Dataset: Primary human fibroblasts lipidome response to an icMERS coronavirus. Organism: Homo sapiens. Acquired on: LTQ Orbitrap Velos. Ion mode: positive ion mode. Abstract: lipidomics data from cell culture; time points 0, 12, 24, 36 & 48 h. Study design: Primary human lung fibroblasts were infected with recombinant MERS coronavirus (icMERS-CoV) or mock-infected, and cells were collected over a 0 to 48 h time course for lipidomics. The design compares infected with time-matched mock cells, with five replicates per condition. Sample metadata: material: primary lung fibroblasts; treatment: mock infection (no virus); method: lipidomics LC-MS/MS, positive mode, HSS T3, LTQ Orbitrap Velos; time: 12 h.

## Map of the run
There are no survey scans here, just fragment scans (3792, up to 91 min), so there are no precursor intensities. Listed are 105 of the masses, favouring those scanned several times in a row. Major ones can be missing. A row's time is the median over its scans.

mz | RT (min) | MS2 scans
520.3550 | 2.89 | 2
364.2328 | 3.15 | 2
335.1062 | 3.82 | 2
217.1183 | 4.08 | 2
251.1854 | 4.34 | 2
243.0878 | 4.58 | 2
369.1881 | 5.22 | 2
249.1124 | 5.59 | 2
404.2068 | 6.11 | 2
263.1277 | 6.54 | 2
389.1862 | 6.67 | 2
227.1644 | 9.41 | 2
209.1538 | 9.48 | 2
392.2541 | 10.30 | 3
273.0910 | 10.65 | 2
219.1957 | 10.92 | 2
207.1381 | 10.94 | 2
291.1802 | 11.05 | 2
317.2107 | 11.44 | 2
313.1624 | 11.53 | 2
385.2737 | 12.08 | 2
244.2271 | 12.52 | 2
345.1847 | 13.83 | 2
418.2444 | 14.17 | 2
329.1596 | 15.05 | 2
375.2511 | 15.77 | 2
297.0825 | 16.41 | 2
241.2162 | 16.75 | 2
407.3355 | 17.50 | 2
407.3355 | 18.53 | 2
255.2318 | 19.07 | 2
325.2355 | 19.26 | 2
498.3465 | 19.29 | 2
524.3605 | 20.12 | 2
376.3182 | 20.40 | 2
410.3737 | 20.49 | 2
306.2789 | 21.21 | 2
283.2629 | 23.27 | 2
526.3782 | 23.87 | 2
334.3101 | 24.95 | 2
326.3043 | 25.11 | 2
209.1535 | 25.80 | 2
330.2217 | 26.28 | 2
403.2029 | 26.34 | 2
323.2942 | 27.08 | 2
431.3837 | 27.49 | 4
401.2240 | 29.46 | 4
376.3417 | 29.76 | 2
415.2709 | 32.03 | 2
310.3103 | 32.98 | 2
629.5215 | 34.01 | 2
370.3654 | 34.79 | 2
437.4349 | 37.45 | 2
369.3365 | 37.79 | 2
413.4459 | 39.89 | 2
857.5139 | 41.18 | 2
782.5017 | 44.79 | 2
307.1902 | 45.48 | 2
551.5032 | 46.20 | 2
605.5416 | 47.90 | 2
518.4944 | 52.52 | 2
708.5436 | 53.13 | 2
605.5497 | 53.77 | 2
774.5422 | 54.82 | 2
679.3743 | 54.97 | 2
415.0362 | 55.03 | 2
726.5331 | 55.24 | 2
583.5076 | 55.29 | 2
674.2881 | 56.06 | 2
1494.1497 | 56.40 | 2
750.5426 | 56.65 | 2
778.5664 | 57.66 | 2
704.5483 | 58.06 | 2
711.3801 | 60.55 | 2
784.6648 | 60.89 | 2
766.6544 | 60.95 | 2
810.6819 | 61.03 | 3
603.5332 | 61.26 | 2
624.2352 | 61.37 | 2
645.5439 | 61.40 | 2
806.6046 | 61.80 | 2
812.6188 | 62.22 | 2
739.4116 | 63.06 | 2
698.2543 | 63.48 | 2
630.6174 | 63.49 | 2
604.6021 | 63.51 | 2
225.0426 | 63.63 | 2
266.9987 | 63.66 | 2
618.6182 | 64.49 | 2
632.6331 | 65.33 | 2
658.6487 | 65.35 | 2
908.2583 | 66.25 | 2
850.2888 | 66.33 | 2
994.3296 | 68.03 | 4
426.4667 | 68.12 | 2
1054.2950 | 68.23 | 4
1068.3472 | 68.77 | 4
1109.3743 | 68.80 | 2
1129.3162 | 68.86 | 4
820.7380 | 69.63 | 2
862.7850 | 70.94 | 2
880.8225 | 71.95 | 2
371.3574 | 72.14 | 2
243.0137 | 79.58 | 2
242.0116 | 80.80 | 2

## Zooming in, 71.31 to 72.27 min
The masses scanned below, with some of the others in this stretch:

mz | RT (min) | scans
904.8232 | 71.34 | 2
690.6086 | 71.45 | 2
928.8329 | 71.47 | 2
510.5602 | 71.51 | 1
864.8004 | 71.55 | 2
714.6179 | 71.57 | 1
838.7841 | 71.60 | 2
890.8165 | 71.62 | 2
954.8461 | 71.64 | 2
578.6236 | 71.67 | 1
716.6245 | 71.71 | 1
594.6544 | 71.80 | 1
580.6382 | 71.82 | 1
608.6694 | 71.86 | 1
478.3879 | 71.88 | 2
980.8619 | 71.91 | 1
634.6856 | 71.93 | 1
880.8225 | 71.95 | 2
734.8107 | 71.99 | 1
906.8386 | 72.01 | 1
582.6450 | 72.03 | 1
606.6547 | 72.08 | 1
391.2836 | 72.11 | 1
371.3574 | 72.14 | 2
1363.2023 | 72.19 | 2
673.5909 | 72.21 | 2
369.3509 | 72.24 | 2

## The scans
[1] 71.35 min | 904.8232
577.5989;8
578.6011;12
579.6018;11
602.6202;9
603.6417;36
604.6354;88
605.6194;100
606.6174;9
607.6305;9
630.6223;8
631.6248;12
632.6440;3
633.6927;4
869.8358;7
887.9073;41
Tentative composition C57H108NO6+. The selected precursor is its M+2 isotope peak.

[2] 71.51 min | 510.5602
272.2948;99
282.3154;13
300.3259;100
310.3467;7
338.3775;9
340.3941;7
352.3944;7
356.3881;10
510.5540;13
Ion C34H72NO+, likely [M]+ of C34H72NO; structure open. Confidence 0.73.
Ranked candidates for C34H72NO [M]+:
  0.14 CCCCCCCCCCCCCCCCC[N+](CCO)(CCCC)CCCCCCCCCCC (in silico)
  0.86 something else
Peaks:
  356.3881 = C23H50NO+ (loss of C11H22)
  352.3944 = C24H50N+ (loss of C10H22O)
  340.3941 = C23H50N+ (loss of C11H22O)
  338.3775 = C23H48N+ (loss of C11H24O)
  310.3467 = C21H44N+
  300.3259 = C19H42NO+
  282.3154 = C19H40N+
  272.2948 = C17H38NO+

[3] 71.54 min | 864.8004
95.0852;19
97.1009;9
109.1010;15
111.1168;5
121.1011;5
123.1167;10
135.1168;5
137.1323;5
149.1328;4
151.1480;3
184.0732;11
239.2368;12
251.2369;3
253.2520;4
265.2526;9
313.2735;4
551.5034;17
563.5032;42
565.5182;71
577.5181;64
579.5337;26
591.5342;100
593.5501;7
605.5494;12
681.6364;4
triacylglycerol; TG 51:1; C54H102O6; [M+NH4]+. Sum composition; the individual chains are not resolved.
Peaks:
  605.5494 = C39H73O4+
  593.5501 = C38H73O4+
  591.5342 = C38H71O4+
  579.5337 = C37H71O4+
  577.5181 = C37H69O4+
  565.5182 = C36H69O4+
  563.5032 = C36H67O4+
  551.5034 = C35H67O4+
  265.2526 = C18H33O+
  239.2368 = C16H31O+
  137.1323 = C10H17+
  135.1168 = C10H15+
  123.1167 = C9H15+
  121.1011 = C9H13+
  111.1168 = C8H15+
  109.1010 = C8H13+
  97.1009 = C7H13+
  95.0852 = C7H11+

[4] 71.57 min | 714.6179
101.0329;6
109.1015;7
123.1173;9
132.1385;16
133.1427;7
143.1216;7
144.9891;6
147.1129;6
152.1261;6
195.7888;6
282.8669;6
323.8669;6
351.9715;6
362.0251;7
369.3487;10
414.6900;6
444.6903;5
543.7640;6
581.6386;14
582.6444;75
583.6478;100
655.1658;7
Tentative composition C49H80NO2+. Much of the strong signal is not assigned to this ion.

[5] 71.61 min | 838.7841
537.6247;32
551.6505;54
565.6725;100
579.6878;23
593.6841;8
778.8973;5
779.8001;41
Tentative composition C52H104NO6+.

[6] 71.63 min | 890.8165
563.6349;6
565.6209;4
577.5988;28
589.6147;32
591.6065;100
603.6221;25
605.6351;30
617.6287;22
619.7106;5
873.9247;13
Composition C56H108NO6+; not identified further. Confidence 0.95. Class: Glycerolipids. A better scan would help confirm this.
Peaks:
  619.7106 = C44H91+
  591.6065 = C40H79O2+

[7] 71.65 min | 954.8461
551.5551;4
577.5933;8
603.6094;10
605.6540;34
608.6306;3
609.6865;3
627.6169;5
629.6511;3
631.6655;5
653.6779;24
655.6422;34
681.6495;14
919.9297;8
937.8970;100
Tentative composition C61H112NO6+.

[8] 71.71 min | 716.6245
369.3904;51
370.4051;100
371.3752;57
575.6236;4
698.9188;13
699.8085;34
Tentative composition C49H80NO2+. The selected precursor is its M+2 isotope peak. Confidence 0.58.

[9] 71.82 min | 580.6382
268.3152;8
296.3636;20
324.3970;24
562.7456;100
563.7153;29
Reads as inorganic or metal-containing ion. A better scan would help confirm this. Confidence 0.78.

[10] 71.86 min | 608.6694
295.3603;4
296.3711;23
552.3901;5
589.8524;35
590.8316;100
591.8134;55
Reads as inorganic or metal-containing ion. Confidence 0.80.

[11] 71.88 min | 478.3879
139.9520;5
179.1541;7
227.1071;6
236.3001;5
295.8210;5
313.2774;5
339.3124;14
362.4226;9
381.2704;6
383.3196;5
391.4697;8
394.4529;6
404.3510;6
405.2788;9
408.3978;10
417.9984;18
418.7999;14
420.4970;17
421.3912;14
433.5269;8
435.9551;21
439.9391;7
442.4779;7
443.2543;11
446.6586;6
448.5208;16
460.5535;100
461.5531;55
Tentative composition C29H52NO4+. A better scan would help confirm this. Much of the strong signal is not assigned to this ion.

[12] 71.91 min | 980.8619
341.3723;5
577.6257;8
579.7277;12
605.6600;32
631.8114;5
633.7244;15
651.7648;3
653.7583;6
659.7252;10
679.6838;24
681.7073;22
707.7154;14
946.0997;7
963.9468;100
Tentative composition C63H114NO6+.

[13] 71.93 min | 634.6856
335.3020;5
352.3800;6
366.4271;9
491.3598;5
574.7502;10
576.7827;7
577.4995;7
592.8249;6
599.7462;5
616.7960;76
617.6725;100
Reads as inorganic or metal-containing ion. Confidence 0.65.

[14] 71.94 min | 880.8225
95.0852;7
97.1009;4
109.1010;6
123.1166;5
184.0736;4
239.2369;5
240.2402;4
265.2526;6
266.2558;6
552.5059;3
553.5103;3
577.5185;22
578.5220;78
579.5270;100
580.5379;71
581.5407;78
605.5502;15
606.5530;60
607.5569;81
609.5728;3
Composition C55H108NO6+; not identified further. The selected precursor is its M+2 isotope peak.

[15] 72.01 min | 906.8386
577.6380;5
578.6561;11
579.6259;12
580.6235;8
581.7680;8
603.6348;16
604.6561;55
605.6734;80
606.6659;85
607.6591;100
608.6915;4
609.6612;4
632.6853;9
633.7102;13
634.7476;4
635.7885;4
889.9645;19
Tentative composition C57H110NO6+. The selected precursor is its M+2 isotope peak.

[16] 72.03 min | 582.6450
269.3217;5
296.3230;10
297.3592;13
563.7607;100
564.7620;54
Reads as inorganic or metal-containing ion. Confidence 0.65.

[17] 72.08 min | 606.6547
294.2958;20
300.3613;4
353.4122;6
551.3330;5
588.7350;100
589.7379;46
Reads as inorganic or metal-containing ion. A better scan would help confirm this. Confidence 0.78.

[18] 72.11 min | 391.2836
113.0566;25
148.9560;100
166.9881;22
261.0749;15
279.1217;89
Tentative composition C24H39O4+. Much of the strong signal is not assigned to this ion.

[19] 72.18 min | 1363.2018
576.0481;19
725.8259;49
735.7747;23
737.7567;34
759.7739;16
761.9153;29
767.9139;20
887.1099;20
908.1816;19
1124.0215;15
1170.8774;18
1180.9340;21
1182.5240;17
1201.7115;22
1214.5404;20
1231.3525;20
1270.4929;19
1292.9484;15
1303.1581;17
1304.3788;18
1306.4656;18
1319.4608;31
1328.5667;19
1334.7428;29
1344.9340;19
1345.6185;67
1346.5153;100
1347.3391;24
Tentative composition C94H156NO4+. This ion alone may not settle the call. Much of the strong signal is not assigned to this ion.

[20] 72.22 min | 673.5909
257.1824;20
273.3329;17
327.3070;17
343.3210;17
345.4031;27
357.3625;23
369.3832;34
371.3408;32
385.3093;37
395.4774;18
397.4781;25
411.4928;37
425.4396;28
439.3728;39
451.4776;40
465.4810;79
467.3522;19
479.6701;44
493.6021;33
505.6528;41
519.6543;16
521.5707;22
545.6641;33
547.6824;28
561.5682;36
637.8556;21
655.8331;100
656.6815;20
Tentative composition C47H77O2+. This ion alone may not settle the call. Much of the strong signal is not assigned to this ion.

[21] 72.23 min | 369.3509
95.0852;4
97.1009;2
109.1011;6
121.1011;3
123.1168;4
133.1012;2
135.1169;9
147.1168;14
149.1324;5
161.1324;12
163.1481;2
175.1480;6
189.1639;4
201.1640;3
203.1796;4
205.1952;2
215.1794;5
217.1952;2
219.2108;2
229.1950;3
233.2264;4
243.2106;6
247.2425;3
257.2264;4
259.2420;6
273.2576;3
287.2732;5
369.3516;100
Composition C27H45+; not identified further. Confidence 1.00. Class: Steroids and steroid derivatives.
Peaks:
  369.3516 = C27H45+ precursor
  287.2732 = C21H35+ (loss of C6H10)
  273.2576 = C20H33+ (loss of C7H12)
  259.2420 = C19H31+ (loss of C8H14)
  257.2264 = C19H29+ (loss of C8H16)
  247.2425 = C18H31+ (loss of C9H14)
  243.2106 = C18H27+ (loss of C9H18)
  233.2264 = C17H29+ (loss of C10H16)
  229.1950 = C17H25+ (loss of C10H20)
  219.2108 = C16H27+ (loss of C11H18)
  217.1952 = C16H25+ (loss of C11H20)
  215.1794 = C16H23+ (loss of C11H22)
  205.1952 = C15H25+ (loss of C12H20)
  203.1796 = C15H23+ (loss of C12H22)
  201.1640 = C15H21+ (loss of C12H24)
  189.1639 = C14H21+ (loss of C13H24)
  175.1480 = C13H19+ (loss of C14H26)
  163.1481 = C12H19+
  161.1324 = C12H17+
  149.1324 = C11H17+
  147.1168 = C11H15+
  135.1169 = C10H15+
  133.1012 = C10H13+
  123.1168 = C9H15+
  121.1011 = C9H13+
  109.1011 = C8H13+
  97.1009 = C7H13+
  95.0852 = C7H11+

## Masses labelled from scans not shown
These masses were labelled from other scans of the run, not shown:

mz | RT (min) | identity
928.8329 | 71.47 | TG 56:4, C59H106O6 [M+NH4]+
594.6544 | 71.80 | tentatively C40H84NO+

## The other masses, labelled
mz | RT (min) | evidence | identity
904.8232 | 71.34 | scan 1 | perhaps an isotope peak of C57H108NO6+
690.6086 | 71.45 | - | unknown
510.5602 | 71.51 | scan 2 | probably C34H72NO [M]+
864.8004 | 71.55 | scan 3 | TG 51:1, C54H102O6 [M+NH4]+
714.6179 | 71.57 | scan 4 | tentatively C49H80NO2+ (the spectrum may be mixed)
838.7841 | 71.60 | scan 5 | tentatively C52H104NO6+
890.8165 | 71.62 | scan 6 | probably C56H108NO6+
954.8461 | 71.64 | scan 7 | tentatively C61H112NO6+
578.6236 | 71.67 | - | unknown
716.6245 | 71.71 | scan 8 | perhaps an isotope peak of C49H80NO2+
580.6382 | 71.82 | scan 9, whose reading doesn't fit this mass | unknown
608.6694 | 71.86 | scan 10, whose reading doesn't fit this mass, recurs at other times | unknown (perhaps background, or a peak's tail)
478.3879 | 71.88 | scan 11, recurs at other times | tentatively C29H52NO4+ (the spectrum may be mixed) (perhaps background, or a peak's tail)
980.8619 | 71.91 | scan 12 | tentatively C63H114NO6+
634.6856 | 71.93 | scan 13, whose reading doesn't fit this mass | unknown
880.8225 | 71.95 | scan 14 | perhaps an isotope peak of C55H108NO6+
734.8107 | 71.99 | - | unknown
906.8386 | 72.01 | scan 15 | perhaps an isotope peak of C57H110NO6+
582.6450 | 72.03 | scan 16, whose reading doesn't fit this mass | unknown
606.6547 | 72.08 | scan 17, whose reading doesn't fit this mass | unknown
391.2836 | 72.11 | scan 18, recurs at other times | tentatively C24H39O4+ (the spectrum may be mixed) (perhaps background, or a peak's tail)
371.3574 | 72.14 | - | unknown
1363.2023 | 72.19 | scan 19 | tentatively C94H156NO4+ (the spectrum may be mixed)
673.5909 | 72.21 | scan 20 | tentatively C47H77O2+ (the spectrum may be mixed)
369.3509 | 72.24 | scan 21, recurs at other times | C27H45+ (perhaps background, or a peak's tail)